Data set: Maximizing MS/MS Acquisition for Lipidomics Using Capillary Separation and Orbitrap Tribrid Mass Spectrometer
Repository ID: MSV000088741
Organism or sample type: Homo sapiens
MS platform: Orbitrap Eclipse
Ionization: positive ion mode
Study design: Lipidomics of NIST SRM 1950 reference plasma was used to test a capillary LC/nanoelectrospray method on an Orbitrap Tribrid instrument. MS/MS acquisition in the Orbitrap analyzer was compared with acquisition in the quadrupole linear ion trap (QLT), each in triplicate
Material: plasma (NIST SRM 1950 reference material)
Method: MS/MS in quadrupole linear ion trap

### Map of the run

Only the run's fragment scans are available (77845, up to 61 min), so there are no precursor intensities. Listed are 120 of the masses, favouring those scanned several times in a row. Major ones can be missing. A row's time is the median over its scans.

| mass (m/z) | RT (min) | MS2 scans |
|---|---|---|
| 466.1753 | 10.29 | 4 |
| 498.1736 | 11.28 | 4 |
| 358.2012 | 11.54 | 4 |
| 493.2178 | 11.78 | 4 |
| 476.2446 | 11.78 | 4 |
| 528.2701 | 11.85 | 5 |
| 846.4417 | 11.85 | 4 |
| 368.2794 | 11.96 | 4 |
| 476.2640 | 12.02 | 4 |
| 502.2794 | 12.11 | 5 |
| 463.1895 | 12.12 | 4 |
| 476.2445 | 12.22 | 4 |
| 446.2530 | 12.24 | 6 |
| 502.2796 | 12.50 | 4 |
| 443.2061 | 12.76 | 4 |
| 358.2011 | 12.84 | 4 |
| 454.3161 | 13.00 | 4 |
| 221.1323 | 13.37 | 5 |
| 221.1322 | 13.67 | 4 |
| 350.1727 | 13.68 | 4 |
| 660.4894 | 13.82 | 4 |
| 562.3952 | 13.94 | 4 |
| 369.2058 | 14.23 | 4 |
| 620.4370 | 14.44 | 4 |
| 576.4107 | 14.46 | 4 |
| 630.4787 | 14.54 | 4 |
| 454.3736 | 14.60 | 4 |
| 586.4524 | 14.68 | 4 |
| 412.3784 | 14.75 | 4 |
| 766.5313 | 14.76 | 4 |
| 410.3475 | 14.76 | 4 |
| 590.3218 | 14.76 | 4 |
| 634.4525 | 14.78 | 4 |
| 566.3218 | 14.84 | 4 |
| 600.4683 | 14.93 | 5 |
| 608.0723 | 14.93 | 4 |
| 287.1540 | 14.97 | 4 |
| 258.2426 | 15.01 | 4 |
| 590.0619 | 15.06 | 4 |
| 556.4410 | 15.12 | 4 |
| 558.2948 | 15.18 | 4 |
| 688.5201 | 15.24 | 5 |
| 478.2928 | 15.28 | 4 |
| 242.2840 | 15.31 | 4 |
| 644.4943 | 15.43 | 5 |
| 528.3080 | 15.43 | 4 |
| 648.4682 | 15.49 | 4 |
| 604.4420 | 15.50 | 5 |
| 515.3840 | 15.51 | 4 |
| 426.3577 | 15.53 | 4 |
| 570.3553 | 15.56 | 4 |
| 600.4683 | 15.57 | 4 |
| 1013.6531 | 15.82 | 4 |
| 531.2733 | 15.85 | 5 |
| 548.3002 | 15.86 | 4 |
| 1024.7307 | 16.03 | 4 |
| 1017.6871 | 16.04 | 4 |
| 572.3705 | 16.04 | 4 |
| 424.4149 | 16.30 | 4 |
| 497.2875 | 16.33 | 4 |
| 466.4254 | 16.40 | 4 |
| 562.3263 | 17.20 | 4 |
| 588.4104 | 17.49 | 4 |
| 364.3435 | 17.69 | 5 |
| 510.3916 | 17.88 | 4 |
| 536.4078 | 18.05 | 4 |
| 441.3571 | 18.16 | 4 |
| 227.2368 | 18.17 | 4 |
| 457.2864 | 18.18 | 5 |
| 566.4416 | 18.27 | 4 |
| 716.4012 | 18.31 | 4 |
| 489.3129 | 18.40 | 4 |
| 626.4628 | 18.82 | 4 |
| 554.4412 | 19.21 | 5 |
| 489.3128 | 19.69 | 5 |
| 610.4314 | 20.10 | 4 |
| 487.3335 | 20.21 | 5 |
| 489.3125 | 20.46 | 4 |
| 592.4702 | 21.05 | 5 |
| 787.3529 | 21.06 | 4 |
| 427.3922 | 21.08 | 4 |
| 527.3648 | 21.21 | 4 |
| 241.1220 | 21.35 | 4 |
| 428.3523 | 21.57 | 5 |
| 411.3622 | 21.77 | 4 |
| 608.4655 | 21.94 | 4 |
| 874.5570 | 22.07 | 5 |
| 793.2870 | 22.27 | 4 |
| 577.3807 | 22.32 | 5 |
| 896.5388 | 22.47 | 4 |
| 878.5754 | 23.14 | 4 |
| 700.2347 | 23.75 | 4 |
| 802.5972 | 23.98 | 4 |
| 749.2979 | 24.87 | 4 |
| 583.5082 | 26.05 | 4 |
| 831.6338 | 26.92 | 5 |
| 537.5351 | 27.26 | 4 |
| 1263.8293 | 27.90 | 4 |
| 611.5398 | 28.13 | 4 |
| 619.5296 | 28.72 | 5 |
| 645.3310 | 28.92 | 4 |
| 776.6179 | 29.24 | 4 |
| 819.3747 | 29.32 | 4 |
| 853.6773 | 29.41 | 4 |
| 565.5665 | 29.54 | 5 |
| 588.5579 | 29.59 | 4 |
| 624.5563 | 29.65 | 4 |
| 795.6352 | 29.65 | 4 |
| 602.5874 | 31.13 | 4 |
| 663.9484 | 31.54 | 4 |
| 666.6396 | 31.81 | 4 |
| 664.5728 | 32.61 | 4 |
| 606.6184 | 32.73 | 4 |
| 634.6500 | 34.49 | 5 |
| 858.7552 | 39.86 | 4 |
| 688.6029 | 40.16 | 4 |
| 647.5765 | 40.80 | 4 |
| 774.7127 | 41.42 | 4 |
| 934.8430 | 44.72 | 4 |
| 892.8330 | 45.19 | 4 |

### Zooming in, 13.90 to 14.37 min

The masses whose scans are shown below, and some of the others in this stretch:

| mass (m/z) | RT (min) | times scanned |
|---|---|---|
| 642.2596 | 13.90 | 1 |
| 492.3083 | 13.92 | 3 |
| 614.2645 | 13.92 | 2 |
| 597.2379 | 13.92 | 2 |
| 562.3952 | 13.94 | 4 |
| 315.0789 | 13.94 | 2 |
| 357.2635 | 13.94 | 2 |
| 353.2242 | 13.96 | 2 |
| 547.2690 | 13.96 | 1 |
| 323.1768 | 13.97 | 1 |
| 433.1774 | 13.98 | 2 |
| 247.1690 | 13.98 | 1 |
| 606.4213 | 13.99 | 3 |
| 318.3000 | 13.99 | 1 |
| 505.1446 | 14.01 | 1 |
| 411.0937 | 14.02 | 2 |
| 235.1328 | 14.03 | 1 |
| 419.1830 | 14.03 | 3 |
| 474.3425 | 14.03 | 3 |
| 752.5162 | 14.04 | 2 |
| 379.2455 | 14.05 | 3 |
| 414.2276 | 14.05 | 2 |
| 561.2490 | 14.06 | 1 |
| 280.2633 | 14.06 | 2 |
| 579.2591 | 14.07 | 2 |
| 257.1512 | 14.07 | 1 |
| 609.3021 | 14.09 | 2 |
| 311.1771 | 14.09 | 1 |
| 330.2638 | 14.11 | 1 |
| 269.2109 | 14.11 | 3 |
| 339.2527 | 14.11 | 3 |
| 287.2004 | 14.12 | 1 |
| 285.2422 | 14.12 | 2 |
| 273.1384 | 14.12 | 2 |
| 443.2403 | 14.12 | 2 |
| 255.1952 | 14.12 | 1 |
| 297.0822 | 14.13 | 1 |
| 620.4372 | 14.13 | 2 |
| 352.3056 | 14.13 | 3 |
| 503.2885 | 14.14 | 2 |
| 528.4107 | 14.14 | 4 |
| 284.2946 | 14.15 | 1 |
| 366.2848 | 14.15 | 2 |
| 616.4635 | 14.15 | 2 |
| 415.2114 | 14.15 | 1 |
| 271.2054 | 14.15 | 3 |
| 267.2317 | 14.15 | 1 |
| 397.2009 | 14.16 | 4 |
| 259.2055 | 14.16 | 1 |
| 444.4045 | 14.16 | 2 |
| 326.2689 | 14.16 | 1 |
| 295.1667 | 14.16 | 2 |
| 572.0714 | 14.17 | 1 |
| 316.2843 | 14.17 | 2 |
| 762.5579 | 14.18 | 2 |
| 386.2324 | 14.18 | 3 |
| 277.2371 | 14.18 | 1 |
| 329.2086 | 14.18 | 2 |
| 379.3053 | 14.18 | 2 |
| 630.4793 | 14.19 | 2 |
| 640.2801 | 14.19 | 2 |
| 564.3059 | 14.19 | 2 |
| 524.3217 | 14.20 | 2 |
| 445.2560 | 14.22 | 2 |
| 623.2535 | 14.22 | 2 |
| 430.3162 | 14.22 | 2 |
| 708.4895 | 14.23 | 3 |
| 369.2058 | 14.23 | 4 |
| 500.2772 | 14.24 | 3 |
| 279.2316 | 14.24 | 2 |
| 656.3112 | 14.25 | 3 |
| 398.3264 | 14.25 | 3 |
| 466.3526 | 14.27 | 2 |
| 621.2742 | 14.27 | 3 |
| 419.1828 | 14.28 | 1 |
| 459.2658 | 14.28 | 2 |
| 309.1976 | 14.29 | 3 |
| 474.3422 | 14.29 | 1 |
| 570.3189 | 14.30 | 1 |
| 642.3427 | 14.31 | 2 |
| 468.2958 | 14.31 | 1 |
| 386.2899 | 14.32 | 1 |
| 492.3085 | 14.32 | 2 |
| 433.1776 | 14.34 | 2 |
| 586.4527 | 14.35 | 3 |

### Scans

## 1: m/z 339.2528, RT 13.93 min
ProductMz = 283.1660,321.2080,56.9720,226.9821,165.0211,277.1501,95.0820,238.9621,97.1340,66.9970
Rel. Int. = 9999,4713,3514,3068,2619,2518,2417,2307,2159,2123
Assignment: Ion formula probably C20H35O4+. Some main peaks are unassigned, so the spectrum may be mixed.

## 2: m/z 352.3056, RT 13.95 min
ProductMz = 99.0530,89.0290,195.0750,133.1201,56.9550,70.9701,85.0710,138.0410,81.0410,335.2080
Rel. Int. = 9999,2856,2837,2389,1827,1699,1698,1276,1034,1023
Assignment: Ion formula C18H42NO5+; adduct and structure open. A better scan would help confirm this.

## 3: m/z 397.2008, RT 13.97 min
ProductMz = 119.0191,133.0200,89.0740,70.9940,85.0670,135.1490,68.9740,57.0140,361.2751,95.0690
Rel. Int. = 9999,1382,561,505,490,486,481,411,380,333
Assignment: Ion formula C24H29O5+; adduct and structure open. A better scan would help confirm this. Some main peaks are unassigned, so the spectrum may be mixed.

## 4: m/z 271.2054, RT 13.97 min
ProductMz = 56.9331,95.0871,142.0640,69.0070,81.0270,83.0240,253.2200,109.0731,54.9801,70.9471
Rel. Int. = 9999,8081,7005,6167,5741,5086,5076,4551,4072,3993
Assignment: Formula: undetermined. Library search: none.

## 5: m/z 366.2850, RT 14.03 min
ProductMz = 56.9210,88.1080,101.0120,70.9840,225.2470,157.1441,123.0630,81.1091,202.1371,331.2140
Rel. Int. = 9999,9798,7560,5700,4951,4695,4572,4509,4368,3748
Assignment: Formula: undetermined. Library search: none.

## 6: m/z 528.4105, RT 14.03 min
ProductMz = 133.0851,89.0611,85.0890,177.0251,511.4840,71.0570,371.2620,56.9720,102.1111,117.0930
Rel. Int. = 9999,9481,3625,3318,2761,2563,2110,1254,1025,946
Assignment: Ion formula probably C26H58NO9+.

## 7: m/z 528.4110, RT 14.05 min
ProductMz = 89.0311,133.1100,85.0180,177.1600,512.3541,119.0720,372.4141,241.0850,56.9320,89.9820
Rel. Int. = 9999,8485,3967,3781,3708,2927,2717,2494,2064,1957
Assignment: Ion formula C26H58NO9+; adduct and structure open. A better scan would help confirm this. Some main peaks are unassigned, so the spectrum may be mixed.

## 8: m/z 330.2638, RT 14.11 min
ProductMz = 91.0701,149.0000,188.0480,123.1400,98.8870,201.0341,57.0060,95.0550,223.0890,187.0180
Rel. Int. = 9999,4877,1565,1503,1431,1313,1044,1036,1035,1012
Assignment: Ion formula probably C18H36NO4+. Some main peaks are unassigned, so the spectrum may be mixed.

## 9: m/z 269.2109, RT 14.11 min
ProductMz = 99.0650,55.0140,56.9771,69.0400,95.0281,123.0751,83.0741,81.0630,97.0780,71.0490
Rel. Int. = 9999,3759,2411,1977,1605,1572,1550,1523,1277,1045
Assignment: Ion formula C16H29O3+; adduct and structure open. A better scan would help confirm this. Some main peaks are unassigned, so the spectrum may be mixed.

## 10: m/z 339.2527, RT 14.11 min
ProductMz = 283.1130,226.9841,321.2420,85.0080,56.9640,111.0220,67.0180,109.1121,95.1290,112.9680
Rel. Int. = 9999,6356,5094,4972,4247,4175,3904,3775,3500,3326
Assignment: Mass differences fit H2O to 321.2420. Formula: undetermined. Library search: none.

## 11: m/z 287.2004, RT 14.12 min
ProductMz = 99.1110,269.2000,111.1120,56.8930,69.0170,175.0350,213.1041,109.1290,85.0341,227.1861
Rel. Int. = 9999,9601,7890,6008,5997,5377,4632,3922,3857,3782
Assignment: Ion formula probably C19H27O2+. A better scan would help confirm this. Some main peaks are unassigned, so the spectrum may be mixed.

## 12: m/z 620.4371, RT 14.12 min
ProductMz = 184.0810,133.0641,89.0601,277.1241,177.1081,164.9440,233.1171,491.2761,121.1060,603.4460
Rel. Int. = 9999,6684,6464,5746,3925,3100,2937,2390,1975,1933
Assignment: Formula: undetermined. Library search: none.

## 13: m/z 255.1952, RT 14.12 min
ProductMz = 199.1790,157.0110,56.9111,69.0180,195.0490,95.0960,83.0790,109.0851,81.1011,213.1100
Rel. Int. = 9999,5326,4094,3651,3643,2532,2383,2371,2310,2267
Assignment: Formula: undetermined. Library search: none.

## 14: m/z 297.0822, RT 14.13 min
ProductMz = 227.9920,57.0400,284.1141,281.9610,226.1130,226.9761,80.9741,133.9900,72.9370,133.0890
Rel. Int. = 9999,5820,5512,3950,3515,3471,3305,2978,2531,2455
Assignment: Formula: undetermined. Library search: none.

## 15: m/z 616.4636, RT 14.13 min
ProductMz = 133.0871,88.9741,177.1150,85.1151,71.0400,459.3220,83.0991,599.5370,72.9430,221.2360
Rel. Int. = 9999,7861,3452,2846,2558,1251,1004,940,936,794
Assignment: Ion formula probably C30H66NO11+.

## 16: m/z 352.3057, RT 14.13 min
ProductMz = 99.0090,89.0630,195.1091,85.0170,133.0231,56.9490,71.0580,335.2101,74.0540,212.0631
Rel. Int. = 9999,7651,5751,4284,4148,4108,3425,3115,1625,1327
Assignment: Ion formula C18H42NO5+; adduct and structure open. A better scan would help confirm this.

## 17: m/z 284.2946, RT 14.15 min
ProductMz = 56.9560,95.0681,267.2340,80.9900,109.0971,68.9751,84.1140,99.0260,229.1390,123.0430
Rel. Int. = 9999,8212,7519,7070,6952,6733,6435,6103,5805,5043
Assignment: Ion formula probably C18H38NO+. Some main peaks are unassigned, so the spectrum may be mixed.

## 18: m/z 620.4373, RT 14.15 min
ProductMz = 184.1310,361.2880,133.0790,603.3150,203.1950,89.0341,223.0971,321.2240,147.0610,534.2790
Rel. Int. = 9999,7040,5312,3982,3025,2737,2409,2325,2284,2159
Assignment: Ion formula C32H62NO10+; adduct and structure open. A better scan would help confirm this. Some main peaks are unassigned, so the spectrum may be mixed.

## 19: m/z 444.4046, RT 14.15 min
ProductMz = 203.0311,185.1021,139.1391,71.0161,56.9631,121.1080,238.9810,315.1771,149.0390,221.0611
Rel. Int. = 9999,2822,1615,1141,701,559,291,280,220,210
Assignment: Ion formula C26H54NO4+; adduct and structure open. A better scan would help confirm this. Some main peaks are unassigned, so the spectrum may be mixed.

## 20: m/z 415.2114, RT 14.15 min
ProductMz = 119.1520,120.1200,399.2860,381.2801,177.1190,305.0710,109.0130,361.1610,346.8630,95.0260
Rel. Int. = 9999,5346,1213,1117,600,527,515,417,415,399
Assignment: Ion formula probably C24H31O6+. Some main peaks are unassigned, so the spectrum may be mixed.

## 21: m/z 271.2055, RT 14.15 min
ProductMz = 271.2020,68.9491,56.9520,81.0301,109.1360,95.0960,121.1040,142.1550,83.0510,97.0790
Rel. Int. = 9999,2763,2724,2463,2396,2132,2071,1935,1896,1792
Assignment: Formula: undetermined. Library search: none.

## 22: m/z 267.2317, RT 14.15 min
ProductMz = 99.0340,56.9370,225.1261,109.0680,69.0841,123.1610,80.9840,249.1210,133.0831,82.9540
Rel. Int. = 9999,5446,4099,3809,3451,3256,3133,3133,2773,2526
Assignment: Ion formula probably C17H31O2+. Some main peaks are unassigned, so the spectrum may be mixed.

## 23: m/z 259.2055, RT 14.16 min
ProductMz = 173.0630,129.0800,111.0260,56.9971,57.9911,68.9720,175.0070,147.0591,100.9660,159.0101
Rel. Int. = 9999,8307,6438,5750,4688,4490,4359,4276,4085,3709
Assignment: Formula: undetermined. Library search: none.

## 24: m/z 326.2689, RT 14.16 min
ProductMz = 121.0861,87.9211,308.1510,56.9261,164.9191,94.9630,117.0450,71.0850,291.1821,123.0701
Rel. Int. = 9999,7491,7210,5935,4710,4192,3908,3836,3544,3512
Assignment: Ion formula probably C19H36NO3+.

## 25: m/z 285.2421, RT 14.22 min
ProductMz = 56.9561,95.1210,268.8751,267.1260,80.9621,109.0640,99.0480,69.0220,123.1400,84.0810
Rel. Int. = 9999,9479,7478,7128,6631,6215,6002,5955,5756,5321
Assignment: Formula: undetermined. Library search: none.

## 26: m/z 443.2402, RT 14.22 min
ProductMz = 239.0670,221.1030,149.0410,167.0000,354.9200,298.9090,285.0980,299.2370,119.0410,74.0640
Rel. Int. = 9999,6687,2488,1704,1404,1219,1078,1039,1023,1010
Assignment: Ion formula probably C24H36NaO6+. A better scan would help confirm this.

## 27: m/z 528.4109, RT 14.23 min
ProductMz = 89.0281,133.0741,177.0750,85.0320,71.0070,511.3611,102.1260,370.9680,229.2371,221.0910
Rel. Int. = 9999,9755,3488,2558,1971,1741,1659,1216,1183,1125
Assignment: Ion formula C26H58NO9+; adduct and structure open. A better scan would help confirm this. Some main peaks are unassigned, so the spectrum may be mixed.

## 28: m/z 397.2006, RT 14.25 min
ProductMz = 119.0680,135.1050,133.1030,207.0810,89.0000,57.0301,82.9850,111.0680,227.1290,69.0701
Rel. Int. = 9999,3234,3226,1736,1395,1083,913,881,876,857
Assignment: Ion formula C24H29O5+; adduct and structure open. A better scan would help confirm this. Some main peaks are unassigned, so the spectrum may be mixed.

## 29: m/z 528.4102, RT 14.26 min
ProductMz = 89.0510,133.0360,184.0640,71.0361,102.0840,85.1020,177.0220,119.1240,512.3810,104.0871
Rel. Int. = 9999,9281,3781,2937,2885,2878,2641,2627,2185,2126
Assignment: Ion formula C26H58NO9+; adduct and structure open. A better scan would help confirm this. Some main peaks are unassigned, so the spectrum may be mixed.

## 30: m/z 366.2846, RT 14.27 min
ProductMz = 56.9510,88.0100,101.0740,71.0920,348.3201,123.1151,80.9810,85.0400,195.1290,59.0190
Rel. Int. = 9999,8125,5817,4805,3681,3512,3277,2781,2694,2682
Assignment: Formula: undetermined. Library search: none.

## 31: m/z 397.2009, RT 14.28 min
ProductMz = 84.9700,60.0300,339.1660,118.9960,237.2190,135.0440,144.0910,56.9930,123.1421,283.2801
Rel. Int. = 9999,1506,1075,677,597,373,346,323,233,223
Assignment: Ion formula C24H29O5+; adduct and structure open. A better scan would help confirm this. Some main peaks are unassigned, so the spectrum may be mixed.

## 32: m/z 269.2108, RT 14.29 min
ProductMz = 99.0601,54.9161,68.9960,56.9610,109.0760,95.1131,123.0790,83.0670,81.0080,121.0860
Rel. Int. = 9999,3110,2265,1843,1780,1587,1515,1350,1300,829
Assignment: Ion formula probably C16H29O3+. A better scan would help confirm this. Some main peaks are unassigned, so the spectrum may be mixed.

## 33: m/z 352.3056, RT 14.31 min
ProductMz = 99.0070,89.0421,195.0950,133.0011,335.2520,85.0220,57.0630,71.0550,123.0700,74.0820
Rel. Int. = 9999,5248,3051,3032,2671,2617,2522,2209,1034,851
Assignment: Ion formula C18H42NO5+; adduct and structure open. A better scan would help confirm this.

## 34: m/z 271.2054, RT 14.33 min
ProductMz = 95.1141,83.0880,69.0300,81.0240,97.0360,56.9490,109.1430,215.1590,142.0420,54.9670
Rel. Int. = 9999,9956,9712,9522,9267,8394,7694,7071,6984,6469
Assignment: Formula: undetermined. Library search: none.

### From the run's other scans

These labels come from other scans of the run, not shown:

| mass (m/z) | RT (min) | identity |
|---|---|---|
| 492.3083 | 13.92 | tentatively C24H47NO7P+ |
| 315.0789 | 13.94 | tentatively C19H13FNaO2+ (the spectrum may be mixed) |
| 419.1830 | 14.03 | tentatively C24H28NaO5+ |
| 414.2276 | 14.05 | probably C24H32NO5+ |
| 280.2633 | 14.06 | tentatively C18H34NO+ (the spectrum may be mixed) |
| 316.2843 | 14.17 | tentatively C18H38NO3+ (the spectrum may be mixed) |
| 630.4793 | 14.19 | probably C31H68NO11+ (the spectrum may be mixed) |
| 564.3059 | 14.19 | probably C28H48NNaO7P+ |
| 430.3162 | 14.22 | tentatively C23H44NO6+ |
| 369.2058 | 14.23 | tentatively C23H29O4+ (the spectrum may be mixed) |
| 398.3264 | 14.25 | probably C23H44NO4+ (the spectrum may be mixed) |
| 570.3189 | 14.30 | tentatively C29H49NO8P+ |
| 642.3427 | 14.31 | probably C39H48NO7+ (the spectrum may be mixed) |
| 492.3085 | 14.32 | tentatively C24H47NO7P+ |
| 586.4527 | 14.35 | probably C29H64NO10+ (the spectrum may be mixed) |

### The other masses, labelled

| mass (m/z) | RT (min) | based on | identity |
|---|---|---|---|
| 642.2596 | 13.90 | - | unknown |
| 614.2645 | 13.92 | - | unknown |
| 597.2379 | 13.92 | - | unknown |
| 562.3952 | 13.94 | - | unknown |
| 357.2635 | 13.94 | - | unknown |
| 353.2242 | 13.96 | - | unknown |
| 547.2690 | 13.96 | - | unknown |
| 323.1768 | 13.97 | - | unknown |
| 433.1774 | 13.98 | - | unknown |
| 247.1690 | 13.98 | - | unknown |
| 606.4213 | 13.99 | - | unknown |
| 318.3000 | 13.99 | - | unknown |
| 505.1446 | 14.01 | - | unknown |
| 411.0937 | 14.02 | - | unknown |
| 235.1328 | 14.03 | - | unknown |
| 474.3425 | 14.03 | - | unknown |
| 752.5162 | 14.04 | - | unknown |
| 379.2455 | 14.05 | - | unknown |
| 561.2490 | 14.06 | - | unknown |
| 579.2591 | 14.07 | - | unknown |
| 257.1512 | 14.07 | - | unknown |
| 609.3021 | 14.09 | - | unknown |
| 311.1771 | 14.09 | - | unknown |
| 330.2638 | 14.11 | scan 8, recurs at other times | tentatively C18H36NO4+ (the spectrum may be mixed) (perhaps background, or a peak's tail) |
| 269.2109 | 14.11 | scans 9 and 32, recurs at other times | probably C16H29O3+ (the spectrum may be mixed) (perhaps background, or a peak's tail) |
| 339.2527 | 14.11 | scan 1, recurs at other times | tentatively C20H35O4+ (the spectrum may be mixed) (perhaps background, or a peak's tail) |
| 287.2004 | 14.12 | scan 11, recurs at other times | tentatively C19H27O2+ (the spectrum may be mixed) (perhaps background, or a peak's tail) |
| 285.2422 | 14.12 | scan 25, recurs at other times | unknown (perhaps background, or a peak's tail) |
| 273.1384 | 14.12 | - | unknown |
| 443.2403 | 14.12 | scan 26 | tentatively C24H36NaO6+ |
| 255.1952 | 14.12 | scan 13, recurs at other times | unknown (perhaps background, or a peak's tail) |
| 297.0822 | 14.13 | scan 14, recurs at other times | unknown (perhaps background, or a peak's tail) |
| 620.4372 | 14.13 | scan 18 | probably C32H62NO10+ (the spectrum may be mixed) |
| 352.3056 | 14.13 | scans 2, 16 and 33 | probably C18H42NO5+ |
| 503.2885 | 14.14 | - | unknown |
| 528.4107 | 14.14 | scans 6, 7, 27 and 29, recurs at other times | tentatively C26H58NO9+ (perhaps background, or a peak's tail) |
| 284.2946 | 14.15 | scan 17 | tentatively C18H38NO+ (the spectrum may be mixed) |
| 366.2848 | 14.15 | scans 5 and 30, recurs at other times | unknown (perhaps background, or a peak's tail) |
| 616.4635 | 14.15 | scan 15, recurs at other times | tentatively C30H66NO11+ (perhaps background, or a peak's tail) |
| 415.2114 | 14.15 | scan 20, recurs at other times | tentatively C24H31O6+ (the spectrum may be mixed) (perhaps background, or a peak's tail) |
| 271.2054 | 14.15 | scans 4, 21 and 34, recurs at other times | unknown (perhaps background, or a peak's tail) |
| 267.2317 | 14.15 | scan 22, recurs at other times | tentatively C17H31O2+ (the spectrum may be mixed) (perhaps background, or a peak's tail) |
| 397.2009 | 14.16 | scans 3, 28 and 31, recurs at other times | probably C24H29O5+ (the spectrum may be mixed) (perhaps background, or a peak's tail) |
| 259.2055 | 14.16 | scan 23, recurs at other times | unknown (perhaps background, or a peak's tail) |
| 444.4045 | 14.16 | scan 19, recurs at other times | probably C26H54NO4+ (the spectrum may be mixed) (perhaps background, or a peak's tail) |
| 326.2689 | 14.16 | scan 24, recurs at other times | tentatively C19H36NO3+ (perhaps background, or a peak's tail) |
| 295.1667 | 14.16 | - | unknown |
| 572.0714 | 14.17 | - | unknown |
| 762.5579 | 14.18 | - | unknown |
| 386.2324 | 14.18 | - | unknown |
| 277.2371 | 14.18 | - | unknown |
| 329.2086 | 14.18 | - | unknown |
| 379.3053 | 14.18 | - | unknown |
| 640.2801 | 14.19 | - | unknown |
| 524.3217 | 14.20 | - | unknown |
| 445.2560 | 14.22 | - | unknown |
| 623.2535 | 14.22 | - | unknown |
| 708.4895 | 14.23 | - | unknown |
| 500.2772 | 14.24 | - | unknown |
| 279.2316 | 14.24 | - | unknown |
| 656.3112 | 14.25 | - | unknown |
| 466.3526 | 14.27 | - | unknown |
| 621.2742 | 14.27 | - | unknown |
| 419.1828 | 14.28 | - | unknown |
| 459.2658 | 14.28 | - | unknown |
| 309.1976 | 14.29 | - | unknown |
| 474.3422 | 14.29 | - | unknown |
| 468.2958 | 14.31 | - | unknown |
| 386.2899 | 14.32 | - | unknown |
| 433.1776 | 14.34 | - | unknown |